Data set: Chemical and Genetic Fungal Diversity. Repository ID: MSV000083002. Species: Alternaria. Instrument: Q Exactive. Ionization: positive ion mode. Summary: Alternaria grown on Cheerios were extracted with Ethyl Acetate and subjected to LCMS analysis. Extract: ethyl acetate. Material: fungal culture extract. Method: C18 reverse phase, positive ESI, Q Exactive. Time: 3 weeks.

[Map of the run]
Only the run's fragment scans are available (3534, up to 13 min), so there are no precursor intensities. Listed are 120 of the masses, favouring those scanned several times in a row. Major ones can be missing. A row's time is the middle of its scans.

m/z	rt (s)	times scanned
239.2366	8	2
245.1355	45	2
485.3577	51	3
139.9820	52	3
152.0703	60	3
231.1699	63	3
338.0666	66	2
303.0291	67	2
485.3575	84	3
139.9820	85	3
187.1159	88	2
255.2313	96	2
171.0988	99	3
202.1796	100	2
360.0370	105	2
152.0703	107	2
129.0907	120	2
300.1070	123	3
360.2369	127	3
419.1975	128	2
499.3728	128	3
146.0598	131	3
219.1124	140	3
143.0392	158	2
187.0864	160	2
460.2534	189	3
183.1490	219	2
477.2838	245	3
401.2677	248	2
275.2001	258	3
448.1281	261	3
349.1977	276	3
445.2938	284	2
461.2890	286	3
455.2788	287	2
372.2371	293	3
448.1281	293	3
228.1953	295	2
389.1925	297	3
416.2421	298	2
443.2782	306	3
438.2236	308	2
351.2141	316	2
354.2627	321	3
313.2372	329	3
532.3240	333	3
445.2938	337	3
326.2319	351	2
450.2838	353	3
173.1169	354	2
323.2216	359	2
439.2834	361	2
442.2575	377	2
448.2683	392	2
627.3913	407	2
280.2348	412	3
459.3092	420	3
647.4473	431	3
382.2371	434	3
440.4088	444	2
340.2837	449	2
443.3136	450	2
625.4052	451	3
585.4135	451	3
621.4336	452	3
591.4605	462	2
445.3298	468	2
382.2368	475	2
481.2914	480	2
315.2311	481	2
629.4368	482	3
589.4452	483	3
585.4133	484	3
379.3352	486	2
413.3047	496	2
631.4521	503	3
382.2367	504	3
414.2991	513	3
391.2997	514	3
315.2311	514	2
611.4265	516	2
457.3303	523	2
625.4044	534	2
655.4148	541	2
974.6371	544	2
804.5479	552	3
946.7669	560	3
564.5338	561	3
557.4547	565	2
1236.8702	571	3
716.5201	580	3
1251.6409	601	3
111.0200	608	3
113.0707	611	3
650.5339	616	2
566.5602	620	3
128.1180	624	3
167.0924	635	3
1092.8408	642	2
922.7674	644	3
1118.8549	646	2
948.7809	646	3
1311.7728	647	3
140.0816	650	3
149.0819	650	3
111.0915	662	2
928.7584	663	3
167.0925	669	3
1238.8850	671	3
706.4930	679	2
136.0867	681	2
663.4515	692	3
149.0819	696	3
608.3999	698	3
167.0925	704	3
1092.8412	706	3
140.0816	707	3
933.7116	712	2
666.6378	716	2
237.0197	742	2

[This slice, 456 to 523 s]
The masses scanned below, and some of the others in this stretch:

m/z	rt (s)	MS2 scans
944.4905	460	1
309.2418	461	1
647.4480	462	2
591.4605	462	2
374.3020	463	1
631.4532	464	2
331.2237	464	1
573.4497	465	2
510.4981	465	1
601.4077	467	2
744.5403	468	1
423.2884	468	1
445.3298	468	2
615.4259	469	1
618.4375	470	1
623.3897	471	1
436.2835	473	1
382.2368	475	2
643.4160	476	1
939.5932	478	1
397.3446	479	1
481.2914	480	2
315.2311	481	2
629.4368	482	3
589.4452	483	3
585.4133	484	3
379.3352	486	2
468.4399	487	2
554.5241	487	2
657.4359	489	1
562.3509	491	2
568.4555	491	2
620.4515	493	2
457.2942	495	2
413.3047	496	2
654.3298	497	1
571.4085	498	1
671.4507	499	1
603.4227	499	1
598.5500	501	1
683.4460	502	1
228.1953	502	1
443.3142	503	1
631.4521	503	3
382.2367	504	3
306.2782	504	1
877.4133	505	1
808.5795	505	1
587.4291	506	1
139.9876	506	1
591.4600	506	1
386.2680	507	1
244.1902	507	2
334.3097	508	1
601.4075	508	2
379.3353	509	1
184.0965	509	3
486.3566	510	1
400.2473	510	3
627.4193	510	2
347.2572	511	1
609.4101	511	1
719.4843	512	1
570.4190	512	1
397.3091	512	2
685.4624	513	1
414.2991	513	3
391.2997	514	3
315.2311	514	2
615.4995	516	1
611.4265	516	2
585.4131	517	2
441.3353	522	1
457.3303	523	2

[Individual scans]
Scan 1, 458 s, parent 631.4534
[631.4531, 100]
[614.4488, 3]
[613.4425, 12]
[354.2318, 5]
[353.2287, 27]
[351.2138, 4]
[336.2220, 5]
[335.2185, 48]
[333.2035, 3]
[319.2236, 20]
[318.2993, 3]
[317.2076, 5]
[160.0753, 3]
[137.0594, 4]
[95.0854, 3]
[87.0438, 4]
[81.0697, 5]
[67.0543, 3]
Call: Ion C36H64NaO7+, likely [M+Na]+ of C36H64O7; structure open. (p = 0.91).
Peak assignments:
  67.0543 = C5H7+
  81.0697 = C6H9+
  87.0438 = C4H7O2+
  95.0854 = C7H11+
  137.0594 = C8H9O2+
  317.2076 = C18H30NaO3+
  319.2236 = C18H32NaO3+
  333.2035 = C18H30NaO4+
  335.2185 = C18H32NaO4+
  351.2138 = C18H32NaO5+
  353.2287 = C18H34NaO5+
  613.4425 = C36H62NaO6+
  631.4531 = C36H64NaO7+ precursor

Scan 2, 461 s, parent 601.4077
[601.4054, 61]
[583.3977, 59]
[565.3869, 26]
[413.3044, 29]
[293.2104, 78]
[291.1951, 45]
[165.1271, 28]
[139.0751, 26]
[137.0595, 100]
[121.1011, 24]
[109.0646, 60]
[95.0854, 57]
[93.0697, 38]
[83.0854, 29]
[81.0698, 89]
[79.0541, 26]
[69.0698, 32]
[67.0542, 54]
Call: Ion formula probably C36H57O7+. (p = 0.56).
Peak assignments:
  67.0542 = C5H7+
  69.0698 = C5H9+
  79.0541 = C6H7+
  81.0698 = C6H9+
  83.0854 = C6H11+
  93.0697 = C7H9+
  95.0854 = C7H11+
  109.0646 = C7H9O+
  137.0595 = C8H9O2+
  139.0751 = C8H11O2+
  165.1271 = C11H17O+
  291.1951 = C18H27O3+
  293.2104 = C18H29O3+
  413.3044 = C27H41O3+
  565.3869 = C36H53O5+
  583.3977 = C36H55O6+
  601.4054 = C36H57O7+ precursor

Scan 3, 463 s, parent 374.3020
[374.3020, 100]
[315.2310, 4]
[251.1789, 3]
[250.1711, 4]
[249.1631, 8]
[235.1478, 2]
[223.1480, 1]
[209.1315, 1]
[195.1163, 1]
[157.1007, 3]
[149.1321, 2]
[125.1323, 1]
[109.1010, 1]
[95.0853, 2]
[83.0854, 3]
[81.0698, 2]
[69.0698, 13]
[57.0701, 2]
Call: Ion formula C22H41NNaO2+; adduct and structure open. This ion alone may not settle the call. (p = 0.98).
Peak assignments:
  57.0701 = C4H9+
  69.0698 = C5H9+
  81.0698 = C6H9+
  83.0854 = C6H11+
  95.0853 = C7H11+
  109.1010 = C8H13+
  125.1323 = C9H17+
  149.1321 = C11H17+
  157.1007 = C12H13+
  374.3020 = C22H41NNaO2+ precursor

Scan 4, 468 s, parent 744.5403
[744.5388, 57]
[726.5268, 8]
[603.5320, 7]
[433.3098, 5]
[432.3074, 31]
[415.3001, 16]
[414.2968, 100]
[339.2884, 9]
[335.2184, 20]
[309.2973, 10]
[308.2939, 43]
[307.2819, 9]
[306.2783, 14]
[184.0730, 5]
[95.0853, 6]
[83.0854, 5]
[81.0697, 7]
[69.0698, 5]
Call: Low-mass fragments fit 95.0853 C7H11+, 81.0697 C6H9+, 69.0698 C5H9+.

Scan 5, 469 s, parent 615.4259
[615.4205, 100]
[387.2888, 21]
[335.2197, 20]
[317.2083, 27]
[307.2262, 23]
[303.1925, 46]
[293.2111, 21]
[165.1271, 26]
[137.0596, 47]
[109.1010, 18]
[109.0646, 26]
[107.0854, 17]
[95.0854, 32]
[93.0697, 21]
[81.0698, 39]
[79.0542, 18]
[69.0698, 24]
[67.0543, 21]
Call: Low-mass fragments fit 165.1271 C11H17O+, 137.0596 C8H9O2+, 109.1010 C8H13+, 109.0646 C7H9O+, 107.0854 C8H11+, 95.0854 C7H11+, 93.0697 C7H9+, 81.0698 C6H9+, 79.0542 C6H7+, 69.0698 C5H9+, 67.0543 C5H7+.

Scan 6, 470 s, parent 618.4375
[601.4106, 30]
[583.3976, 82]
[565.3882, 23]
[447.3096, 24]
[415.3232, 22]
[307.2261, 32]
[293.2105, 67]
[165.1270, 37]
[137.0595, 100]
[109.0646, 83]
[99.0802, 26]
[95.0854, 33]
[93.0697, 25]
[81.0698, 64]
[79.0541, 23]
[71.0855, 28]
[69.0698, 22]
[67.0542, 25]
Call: Neutral losses: NH3 to 601.4106. Low-mass fragments fit 165.1270 C11H17O+, 137.0595 C8H9O2+, 109.0646 C7H9O+, 99.0802 C6H11O+, 95.0854 C7H11+, 93.0697 C7H9+, 81.0698 C6H9+, 79.0541 C6H7+, 71.0855 C5H11+, 69.0698 C5H9+, 67.0542 C5H7+.

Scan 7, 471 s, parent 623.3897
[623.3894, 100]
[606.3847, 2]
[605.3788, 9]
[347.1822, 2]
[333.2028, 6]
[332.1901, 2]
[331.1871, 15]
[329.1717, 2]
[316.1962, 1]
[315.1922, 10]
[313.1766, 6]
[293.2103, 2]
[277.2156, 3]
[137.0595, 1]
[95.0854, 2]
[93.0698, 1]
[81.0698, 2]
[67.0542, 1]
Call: Neutral losses: H2O to 605.3788. Low-mass fragments fit 137.0595 C8H9O2+, 95.0854 C7H11+, 93.0698 C7H9+, 81.0698 C6H9+, 67.0542 C5H7+.

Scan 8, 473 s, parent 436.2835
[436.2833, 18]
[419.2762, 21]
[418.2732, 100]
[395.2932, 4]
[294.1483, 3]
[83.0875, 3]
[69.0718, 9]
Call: Ion formula probably C28H38NO3+. This ion alone may not settle the call. (p = 0.74).
Peak assignments:
  418.2732 = C28H36NO2+
  436.2833 = C28H38NO3+ precursor

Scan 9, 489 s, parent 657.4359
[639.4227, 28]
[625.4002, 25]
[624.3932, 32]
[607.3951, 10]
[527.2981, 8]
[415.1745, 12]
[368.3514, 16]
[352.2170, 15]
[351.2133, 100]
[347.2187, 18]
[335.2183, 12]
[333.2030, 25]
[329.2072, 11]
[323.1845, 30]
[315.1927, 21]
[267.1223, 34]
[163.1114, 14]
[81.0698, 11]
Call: Ion formula probably C39H61O8+. This ion alone may not settle the call.

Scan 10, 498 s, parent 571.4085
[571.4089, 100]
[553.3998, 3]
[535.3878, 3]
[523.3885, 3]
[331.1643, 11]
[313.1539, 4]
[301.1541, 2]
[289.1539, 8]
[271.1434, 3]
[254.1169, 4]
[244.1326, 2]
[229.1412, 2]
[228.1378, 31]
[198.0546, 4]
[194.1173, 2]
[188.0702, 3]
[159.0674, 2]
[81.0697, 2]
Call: Neutral losses: 2 H2O to 535.3878. Candidate ion formulas, none certain: C34H55N2O5+, score 0.80. Assuming C34H55N2O5+: assigned ions: 553.3998 C34H53N2O4+, 535.3878 C34H51N2O3+, 523.3885 C33H51N2O3+, 331.1643 C18H23N2O4+, 313.1539 C18H21N2O3+, 301.1541 C17H21N2O3+, 289.1539 C16H21N2O3+, 271.1434 C16H19N2O2+, 254.1169 C16H16NO2+, 244.1326 C15H18NO2+, 228.1378 C15H18NO+, 198.0546 C12H8NO2+, 194.1173 C11H16NO2+, 188.0702 C11H10NO2+, 81.0697 C6H9+.

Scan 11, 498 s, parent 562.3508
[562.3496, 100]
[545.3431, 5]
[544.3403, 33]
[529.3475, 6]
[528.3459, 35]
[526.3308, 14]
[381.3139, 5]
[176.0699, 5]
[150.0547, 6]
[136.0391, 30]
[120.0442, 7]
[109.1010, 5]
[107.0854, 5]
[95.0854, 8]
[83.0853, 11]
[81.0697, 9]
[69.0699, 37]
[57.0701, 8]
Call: Neutral losses: H2O to 544.3403, 2 H2O to 526.3308. Candidate ion formulas, none certain: C35H48NO5+, score 0.88. Assuming C35H48NO5+: fragment formulas: 544.3403 C35H46NO4+, 526.3308 C35H44NO3+, 381.3139 C27H41O+, 176.0699 C10H10NO2+, 150.0547 C8H8NO2+, 136.0391 C7H6NO2+, 120.0442 C7H6NO+, 109.1010 C8H13+, 107.0854 C8H11+, 95.0854 C7H11+, 83.0853 C6H11+, 81.0697 C6H9+, 69.0699 C5H9+, 57.0701 C4H9+.

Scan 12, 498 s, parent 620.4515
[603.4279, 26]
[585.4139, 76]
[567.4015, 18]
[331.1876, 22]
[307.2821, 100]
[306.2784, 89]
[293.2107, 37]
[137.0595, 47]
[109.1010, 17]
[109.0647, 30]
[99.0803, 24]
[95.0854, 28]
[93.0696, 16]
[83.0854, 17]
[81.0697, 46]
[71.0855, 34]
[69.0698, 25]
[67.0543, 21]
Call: Ion formula probably C36H62NO7+. (p = 0.78).
Peak assignments:
  67.0543 = C5H7+
  69.0698 = C5H9+
  71.0855 = C5H11+
  81.0697 = C6H9+
  83.0854 = C6H11+
  93.0696 = C7H9+
  95.0854 = C7H11+
  99.0803 = C6H11O+
  109.0647 = C7H9O+
  109.1010 = C8H13+
  137.0595 = C8H9O2+
  293.2107 = C18H29O3+
  306.2784 = C20H36NO+
  567.4015 = C36H55O5+
  585.4139 = C36H57O6+

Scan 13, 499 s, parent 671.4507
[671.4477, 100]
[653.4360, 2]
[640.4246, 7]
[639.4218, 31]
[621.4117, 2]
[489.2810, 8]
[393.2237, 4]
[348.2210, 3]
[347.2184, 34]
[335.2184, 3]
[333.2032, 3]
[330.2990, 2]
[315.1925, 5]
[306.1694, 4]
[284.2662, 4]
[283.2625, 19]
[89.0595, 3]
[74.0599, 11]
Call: Low-mass fragments fit 89.0595 C4H9O2+, 74.0599 C3H8NO+.

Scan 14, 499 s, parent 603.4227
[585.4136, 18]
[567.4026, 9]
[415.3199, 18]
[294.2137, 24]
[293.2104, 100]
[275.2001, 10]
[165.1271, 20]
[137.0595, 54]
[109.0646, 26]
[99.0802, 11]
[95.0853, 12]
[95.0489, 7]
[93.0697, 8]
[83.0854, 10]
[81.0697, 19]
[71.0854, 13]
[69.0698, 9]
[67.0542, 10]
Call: Ion formula probably C36H59O7+. (p = 0.77).
Peak assignments:
  67.0542 = C5H7+
  69.0698 = C5H9+
  71.0854 = C5H11+
  81.0697 = C6H9+
  83.0854 = C6H11+
  93.0697 = C7H9+
  95.0489 = C6H7O+
  95.0853 = C7H11+
  99.0802 = C6H11O+
  109.0646 = C7H9O+
  137.0595 = C8H9O2+
  165.1271 = C11H17O+
  275.2001 = C18H27O2+
  293.2104 = C18H29O3+
  415.3199 = C27H43O3+
  567.4026 = C36H55O5+
  585.4136 = C36H57O6+

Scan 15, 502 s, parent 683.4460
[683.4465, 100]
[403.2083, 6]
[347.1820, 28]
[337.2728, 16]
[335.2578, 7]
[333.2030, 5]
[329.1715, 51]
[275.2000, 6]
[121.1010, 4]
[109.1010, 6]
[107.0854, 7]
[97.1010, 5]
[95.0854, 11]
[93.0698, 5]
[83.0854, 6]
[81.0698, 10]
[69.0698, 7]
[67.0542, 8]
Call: Low-mass fragments fit 109.1010 C8H13+, 107.0854 C8H11+, 97.1010 C7H13+, 95.0854 C7H11+, 93.0698 C7H9+, 83.0854 C6H11+, 81.0698 C6H9+, 69.0698 C5H9+, 67.0542 C5H7+.

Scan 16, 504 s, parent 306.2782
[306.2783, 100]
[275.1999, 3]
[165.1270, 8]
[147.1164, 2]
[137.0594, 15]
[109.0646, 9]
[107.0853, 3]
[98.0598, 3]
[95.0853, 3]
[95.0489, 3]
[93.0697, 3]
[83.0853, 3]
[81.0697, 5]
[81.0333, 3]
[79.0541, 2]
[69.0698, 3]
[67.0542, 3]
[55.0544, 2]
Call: Ion formula probably C20H36NO+. This ion alone may not settle the call. (p = 0.77).
Peak assignments:
  55.0544 = C4H7+
  67.0542 = C5H7+
  69.0698 = C5H9+
  79.0541 = C6H7+
  81.0333 = C5H5O+
  81.0697 = C6H9+
  83.0853 = C6H11+
  93.0697 = C7H9+
  95.0489 = C6H7O+
  95.0853 = C7H11+
  98.0598 = C5H8NO+
  107.0853 = C8H11+
  109.0646 = C7H9O+
  147.1164 = C11H15+
  165.1270 = C11H17O+
  306.2783 = C20H36NO+ precursor

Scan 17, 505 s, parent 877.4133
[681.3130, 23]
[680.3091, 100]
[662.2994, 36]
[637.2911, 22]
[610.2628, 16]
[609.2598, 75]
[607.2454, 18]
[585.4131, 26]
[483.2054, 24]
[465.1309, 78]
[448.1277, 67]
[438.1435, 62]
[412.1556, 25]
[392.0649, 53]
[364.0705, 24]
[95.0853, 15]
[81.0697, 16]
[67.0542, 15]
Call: Low-mass fragments fit 95.0853 C7H11+, 81.0697 C6H9+, 67.0542 C5H7+.

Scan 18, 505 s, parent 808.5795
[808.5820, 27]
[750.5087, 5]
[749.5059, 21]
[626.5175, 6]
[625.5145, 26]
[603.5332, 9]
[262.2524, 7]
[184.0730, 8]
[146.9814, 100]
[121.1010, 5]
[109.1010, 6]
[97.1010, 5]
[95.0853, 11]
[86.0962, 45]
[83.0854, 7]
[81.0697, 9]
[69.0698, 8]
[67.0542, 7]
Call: Ion C44H84NNaO8P+, likely [M+Na]+ of C44H84NO8P; structure open. (p = 0.72). Likely class: Glycerophospholipids.
Peak assignments:
  67.0542 = C5H7+
  69.0698 = C5H9+
  81.0697 = C6H9+
  83.0854 = C6H11+
  86.0962 = C5H12N+
  95.0853 = C7H11+
  97.1010 = C7H13+
  109.1010 = C8H13+
  146.9814 = C2H5NaO4P+
  262.2524 = C18H32N+
  749.5059 = C41H75NaO8P+
  808.5820 = C44H84NNaO8P+ precursor

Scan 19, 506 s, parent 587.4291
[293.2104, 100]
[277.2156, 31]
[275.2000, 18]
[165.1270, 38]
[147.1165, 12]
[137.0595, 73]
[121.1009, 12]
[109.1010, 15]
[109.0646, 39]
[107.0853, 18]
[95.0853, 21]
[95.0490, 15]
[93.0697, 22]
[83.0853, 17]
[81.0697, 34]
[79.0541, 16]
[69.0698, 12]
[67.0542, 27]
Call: Ion formula probably C36H59O6+. (p = 0.81).
Peak assignments:
  67.0542 = C5H7+
  69.0698 = C5H9+
  79.0541 = C6H7+
  81.0697 = C6H9+
  83.0853 = C6H11+
  93.0697 = C7H9+
  95.0490 = C6H7O+
  95.0853 = C7H11+
  107.0853 = C8H11+
  109.0646 = C7H9O+
  109.1010 = C8H13+
  137.0595 = C8H9O2+
  147.1165 = C11H15+
  165.1270 = C11H17O+
  275.2000 = C18H27O2+
  277.2156 = C18H29O2+
  293.2104 = C18H29O3+

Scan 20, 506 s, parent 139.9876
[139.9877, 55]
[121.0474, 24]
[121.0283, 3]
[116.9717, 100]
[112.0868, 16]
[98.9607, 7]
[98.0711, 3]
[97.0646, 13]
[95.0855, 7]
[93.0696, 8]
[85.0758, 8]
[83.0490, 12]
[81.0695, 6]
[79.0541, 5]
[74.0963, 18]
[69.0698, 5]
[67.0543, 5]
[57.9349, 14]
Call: Unknown.

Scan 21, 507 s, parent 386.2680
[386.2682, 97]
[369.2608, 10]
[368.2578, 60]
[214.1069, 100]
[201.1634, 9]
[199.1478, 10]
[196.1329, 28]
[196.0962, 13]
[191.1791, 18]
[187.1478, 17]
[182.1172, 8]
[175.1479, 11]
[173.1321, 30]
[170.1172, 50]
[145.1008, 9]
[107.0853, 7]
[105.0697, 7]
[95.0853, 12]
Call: Ion C24H36NO3+, likely [M+H]+ of C24H35NO3; structure open. (p = 0.90).
Peak assignments:
  95.0853 = C7H11+
  105.0697 = C8H9+
  107.0853 = C8H11+
  145.1008 = C11H13+
  170.1172 = C9H16NO2+
  173.1321 = C13H17+
  175.1479 = C13H19+
  182.1172 = C10H16NO2+
  187.1478 = C14H19+
  191.1791 = C14H23+
  196.0962 = C10H14NO3+
  196.1329 = C11H18NO2+
  199.1478 = C15H19+
  201.1634 = C15H21+
  368.2578 = C24H34NO2+
  386.2682 = C24H36NO3+ precursor

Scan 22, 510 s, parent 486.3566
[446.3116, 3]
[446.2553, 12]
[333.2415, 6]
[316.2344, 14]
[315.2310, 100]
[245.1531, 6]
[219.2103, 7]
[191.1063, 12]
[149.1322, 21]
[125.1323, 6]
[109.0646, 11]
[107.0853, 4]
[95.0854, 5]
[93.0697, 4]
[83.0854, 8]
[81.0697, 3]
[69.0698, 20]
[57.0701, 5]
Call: Ion formula probably C30H48NO4+. This ion alone may not settle the call. (p = 0.84).
Peak assignments:
  57.0701 = C4H9+
  69.0698 = C5H9+
  83.0854 = C6H11+
  95.0854 = C7H11+
  107.0853 = C8H11+
  109.0646 = C7H9O+
  125.1323 = C9H17+
  149.1322 = C11H17+
  191.1063 = C12H15O2+
  219.2103 = C16H27+
  245.1531 = C16H21O2+
  315.2310 = C21H31O2+
  333.2415 = C21H33O3+

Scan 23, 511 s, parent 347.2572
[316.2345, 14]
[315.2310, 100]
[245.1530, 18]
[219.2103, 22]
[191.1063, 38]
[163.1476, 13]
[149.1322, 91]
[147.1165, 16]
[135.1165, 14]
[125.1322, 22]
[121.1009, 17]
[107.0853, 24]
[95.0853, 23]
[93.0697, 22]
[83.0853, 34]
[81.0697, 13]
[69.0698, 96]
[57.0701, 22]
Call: Ion C22H35O3+, likely [M+H]+ of C22H34O3; structure open. (p = 0.82).
Peak assignments:
  57.0701 = C4H9+
  69.0698 = C5H9+
  81.0697 = C6H9+
  83.0853 = C6H11+
  93.0697 = C7H9+
  95.0853 = C7H11+
  107.0853 = C8H11+
  125.1322 = C9H17+
  135.1165 = C10H15+
  147.1165 = C11H15+
  149.1322 = C11H17+
  163.1476 = C12H19+
  191.1063 = C12H15O2+
  219.2103 = C16H27+
  245.1530 = C16H21O2+
  315.2310 = C21H31O2+
Structure candidates for C22H34O3 [M+H]+, most likely first:
  Volemolide, COC12CCC3(C)C(CCC3C(C)C=CC(C)C(C)C)C1=CC(=O)O2: 43%
  COC(=O)C1=CC(=O)CCC2(C)C1CCC2C(C)C=CC(C)C(C)C: 6%
  Demethylincisterol A5, CC(=CC(C)C1CCC2C3=CC(=O)OC3(O)CCC21C)C(C)C(C)C: 4%
  something else: 47%

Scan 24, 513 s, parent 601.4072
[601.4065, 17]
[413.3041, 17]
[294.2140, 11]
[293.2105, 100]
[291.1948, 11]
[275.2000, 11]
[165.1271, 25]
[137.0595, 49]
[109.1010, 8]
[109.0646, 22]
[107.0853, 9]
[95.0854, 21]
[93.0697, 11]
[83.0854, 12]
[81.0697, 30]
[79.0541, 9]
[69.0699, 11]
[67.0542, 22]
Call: Ion formula probably C36H57O7+. (p = 0.56).
Peak assignments:
  67.0542 = C5H7+
  69.0699 = C5H9+
  79.0541 = C6H7+
  81.0697 = C6H9+
  83.0854 = C6H11+
  93.0697 = C7H9+
  95.0854 = C7H11+
  107.0853 = C8H11+
  109.0646 = C7H9O+
  109.1010 = C8H13+
  137.0595 = C8H9O2+
  165.1271 = C11H17O+
  275.2000 = C18H27O2+
  291.1948 = C18H27O3+
  293.2105 = C18H29O3+
  413.3041 = C27H41O3+
  601.4065 = C36H57O7+ precursor

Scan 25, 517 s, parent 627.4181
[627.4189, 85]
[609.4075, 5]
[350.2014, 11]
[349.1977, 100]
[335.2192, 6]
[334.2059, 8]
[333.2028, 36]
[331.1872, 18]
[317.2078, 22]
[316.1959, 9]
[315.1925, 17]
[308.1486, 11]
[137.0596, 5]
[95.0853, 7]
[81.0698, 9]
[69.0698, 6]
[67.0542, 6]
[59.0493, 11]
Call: Low-mass fragments fit 137.0596 C8H9O2+, 95.0853 C7H11+, 81.0698 C6H9+, 69.0698 C5H9+, 67.0542 C5H7+, 59.0493 C3H7O+.

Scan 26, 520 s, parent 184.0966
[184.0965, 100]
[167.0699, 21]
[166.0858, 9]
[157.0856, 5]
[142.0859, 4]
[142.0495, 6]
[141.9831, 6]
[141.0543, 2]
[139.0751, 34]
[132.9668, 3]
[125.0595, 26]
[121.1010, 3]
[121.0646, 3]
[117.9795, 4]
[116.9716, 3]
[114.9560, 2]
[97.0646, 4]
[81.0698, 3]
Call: Ion formula C9H14NO3+; adduct and structure open. (p = 0.99).
Peak assignments:
  81.0698 = C6H9+
  97.0646 = C6H9O+
  121.0646 = C8H9O+
  125.0595 = C7H9O2+
  139.0751 = C8H11O2+
  141.0543 = C7H9O3+
  142.0495 = C6H8NO3+
  142.0859 = C7H12NO2+
  157.0856 = C8H13O3+
  166.0858 = C9H12NO2+
  167.0699 = C9H11O3+
  184.0965 = C9H14NO3+ precursor
Structure candidates for C9H13NO3 [M+H]+, most likely first:
  3-Aipta, CC(=O)C1=C(O)C(C(C)C)NC1=O: 10%
  something else: 90%

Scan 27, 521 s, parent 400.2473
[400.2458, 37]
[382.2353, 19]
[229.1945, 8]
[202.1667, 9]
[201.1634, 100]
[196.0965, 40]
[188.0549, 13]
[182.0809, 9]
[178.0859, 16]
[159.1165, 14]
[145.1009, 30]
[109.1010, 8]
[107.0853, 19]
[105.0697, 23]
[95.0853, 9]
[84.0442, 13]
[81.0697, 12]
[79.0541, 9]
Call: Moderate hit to Altersetin, CC=CC=CC1C=CC2CC(C)CCC2C1(C)C(O)=C1C(=O)C(C(C)O)N=C1O; C24H33NO4 as [M+H]+. The formula is firmer than the structure. Could also be CC=CC=CC1C=CC2CC(C)CCC2C1(C)C(=O)c1c(O)[nH]c(C(C)O)c1O. Compound class: Organoheterocyclic compounds / Pyrrolines.
Peak assignments:
  79.0541 = C6H7+
  81.0697 = C6H9+
  84.0442 = C4H6NO+
  95.0853 = C7H11+
  105.0697 = C8H9+
  107.0853 = C8H11+
  109.1010 = C8H13+
  145.1009 = C11H13+
  159.1165 = C12H15+
  178.0859 = C10H12NO2+
  182.0809 = C9H12NO3+
  196.0965 = C10H14NO3+
  201.1634 = C15H21+
  400.2458 = C24H34NO4+ precursor

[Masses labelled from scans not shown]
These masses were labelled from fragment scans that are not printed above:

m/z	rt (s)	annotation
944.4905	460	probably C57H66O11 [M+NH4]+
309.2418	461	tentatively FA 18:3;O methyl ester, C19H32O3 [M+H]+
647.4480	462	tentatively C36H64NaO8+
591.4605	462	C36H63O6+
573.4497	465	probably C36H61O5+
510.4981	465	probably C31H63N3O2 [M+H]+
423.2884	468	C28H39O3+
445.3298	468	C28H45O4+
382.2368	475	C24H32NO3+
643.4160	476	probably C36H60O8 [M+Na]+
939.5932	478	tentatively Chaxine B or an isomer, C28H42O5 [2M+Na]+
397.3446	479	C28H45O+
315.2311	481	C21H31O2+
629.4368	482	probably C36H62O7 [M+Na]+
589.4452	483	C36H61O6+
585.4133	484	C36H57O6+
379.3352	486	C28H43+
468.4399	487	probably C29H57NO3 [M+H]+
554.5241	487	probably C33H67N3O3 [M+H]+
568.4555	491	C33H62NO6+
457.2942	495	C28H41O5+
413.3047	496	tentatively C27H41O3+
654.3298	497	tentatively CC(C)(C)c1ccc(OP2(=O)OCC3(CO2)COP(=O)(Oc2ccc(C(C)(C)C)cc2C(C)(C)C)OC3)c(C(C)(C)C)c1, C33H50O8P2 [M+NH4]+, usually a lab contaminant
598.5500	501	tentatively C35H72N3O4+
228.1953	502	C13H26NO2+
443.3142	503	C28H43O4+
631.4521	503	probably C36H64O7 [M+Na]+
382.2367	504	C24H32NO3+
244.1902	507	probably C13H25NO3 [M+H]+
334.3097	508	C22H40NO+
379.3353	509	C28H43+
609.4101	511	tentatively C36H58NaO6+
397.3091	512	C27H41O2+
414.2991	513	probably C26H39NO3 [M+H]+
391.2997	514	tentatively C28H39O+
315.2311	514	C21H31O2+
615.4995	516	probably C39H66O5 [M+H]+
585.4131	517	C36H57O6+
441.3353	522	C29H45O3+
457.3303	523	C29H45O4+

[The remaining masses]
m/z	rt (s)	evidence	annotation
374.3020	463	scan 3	probably C22H41NNaO2+
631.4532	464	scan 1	probably C36H64O7 [M+Na]+
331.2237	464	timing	probably [M+Na]+ of the molecule that gives 309.2418 (tentatively FA 18:3;O methyl ester)
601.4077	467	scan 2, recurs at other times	tentatively C36H57O7+ (perhaps background, or a peak's tail)
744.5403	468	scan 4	unassigned
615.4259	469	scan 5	unassigned
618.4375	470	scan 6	unassigned
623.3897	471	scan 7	unassigned
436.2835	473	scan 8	tentatively C28H38NO3+
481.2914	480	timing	probably [M+Na]+ of the molecule that gives 939.5932 (tentatively Chaxine B or an isomer)
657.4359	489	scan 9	tentatively C39H61O8+
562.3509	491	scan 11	unassigned
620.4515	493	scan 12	tentatively C36H62NO7+
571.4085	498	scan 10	unassigned
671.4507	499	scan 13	unassigned
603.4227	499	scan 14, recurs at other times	tentatively C36H59O7+ (perhaps background, or a peak's tail)
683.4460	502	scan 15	unassigned
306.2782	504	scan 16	tentatively C20H36NO+
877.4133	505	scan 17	unassigned
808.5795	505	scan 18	probably C44H84NO8P [M+Na]+
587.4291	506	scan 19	tentatively C36H59O6+
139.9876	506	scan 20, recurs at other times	unassigned (perhaps background, or a peak's tail)
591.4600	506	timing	probably [M+H-H2O]+ of the molecule that gives 631.4521 (C36H64O7)
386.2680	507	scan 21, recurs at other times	probably C24H35NO3 [M+H]+ (perhaps background, or a peak's tail)
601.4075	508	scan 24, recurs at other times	tentatively C36H57O7+ (perhaps background, or a peak's tail)
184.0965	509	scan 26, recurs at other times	C9H14NO3+ (perhaps background, or a peak's tail)
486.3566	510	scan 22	tentatively C30H48NO4+
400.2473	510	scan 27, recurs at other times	tentatively Altersetin or an isomer, C24H33NO4 [M+H]+ (perhaps background, or a peak's tail)
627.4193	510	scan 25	unassigned
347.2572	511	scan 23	probably C22H34O3 [M+H]+
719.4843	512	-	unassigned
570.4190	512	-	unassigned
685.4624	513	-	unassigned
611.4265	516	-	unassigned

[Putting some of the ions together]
- At 461 s, 2 masses probably come from one molecule, tentatively FA 18:3;O methyl ester (C19H32O3): 309.2418 [M+H]+ and 331.2237 [M+Na]+.
- At 478 s, 2 masses probably come from one molecule, tentatively Chaxine B or an isomer (C28H42O5): 939.5932 [2M+Na]+ and 481.2914 [M+Na]+.
- At 503 s, 2 masses probably come from one molecule, C36H64O7: 631.4521 [M+Na]+ and 591.4600 [M+H-H2O]+.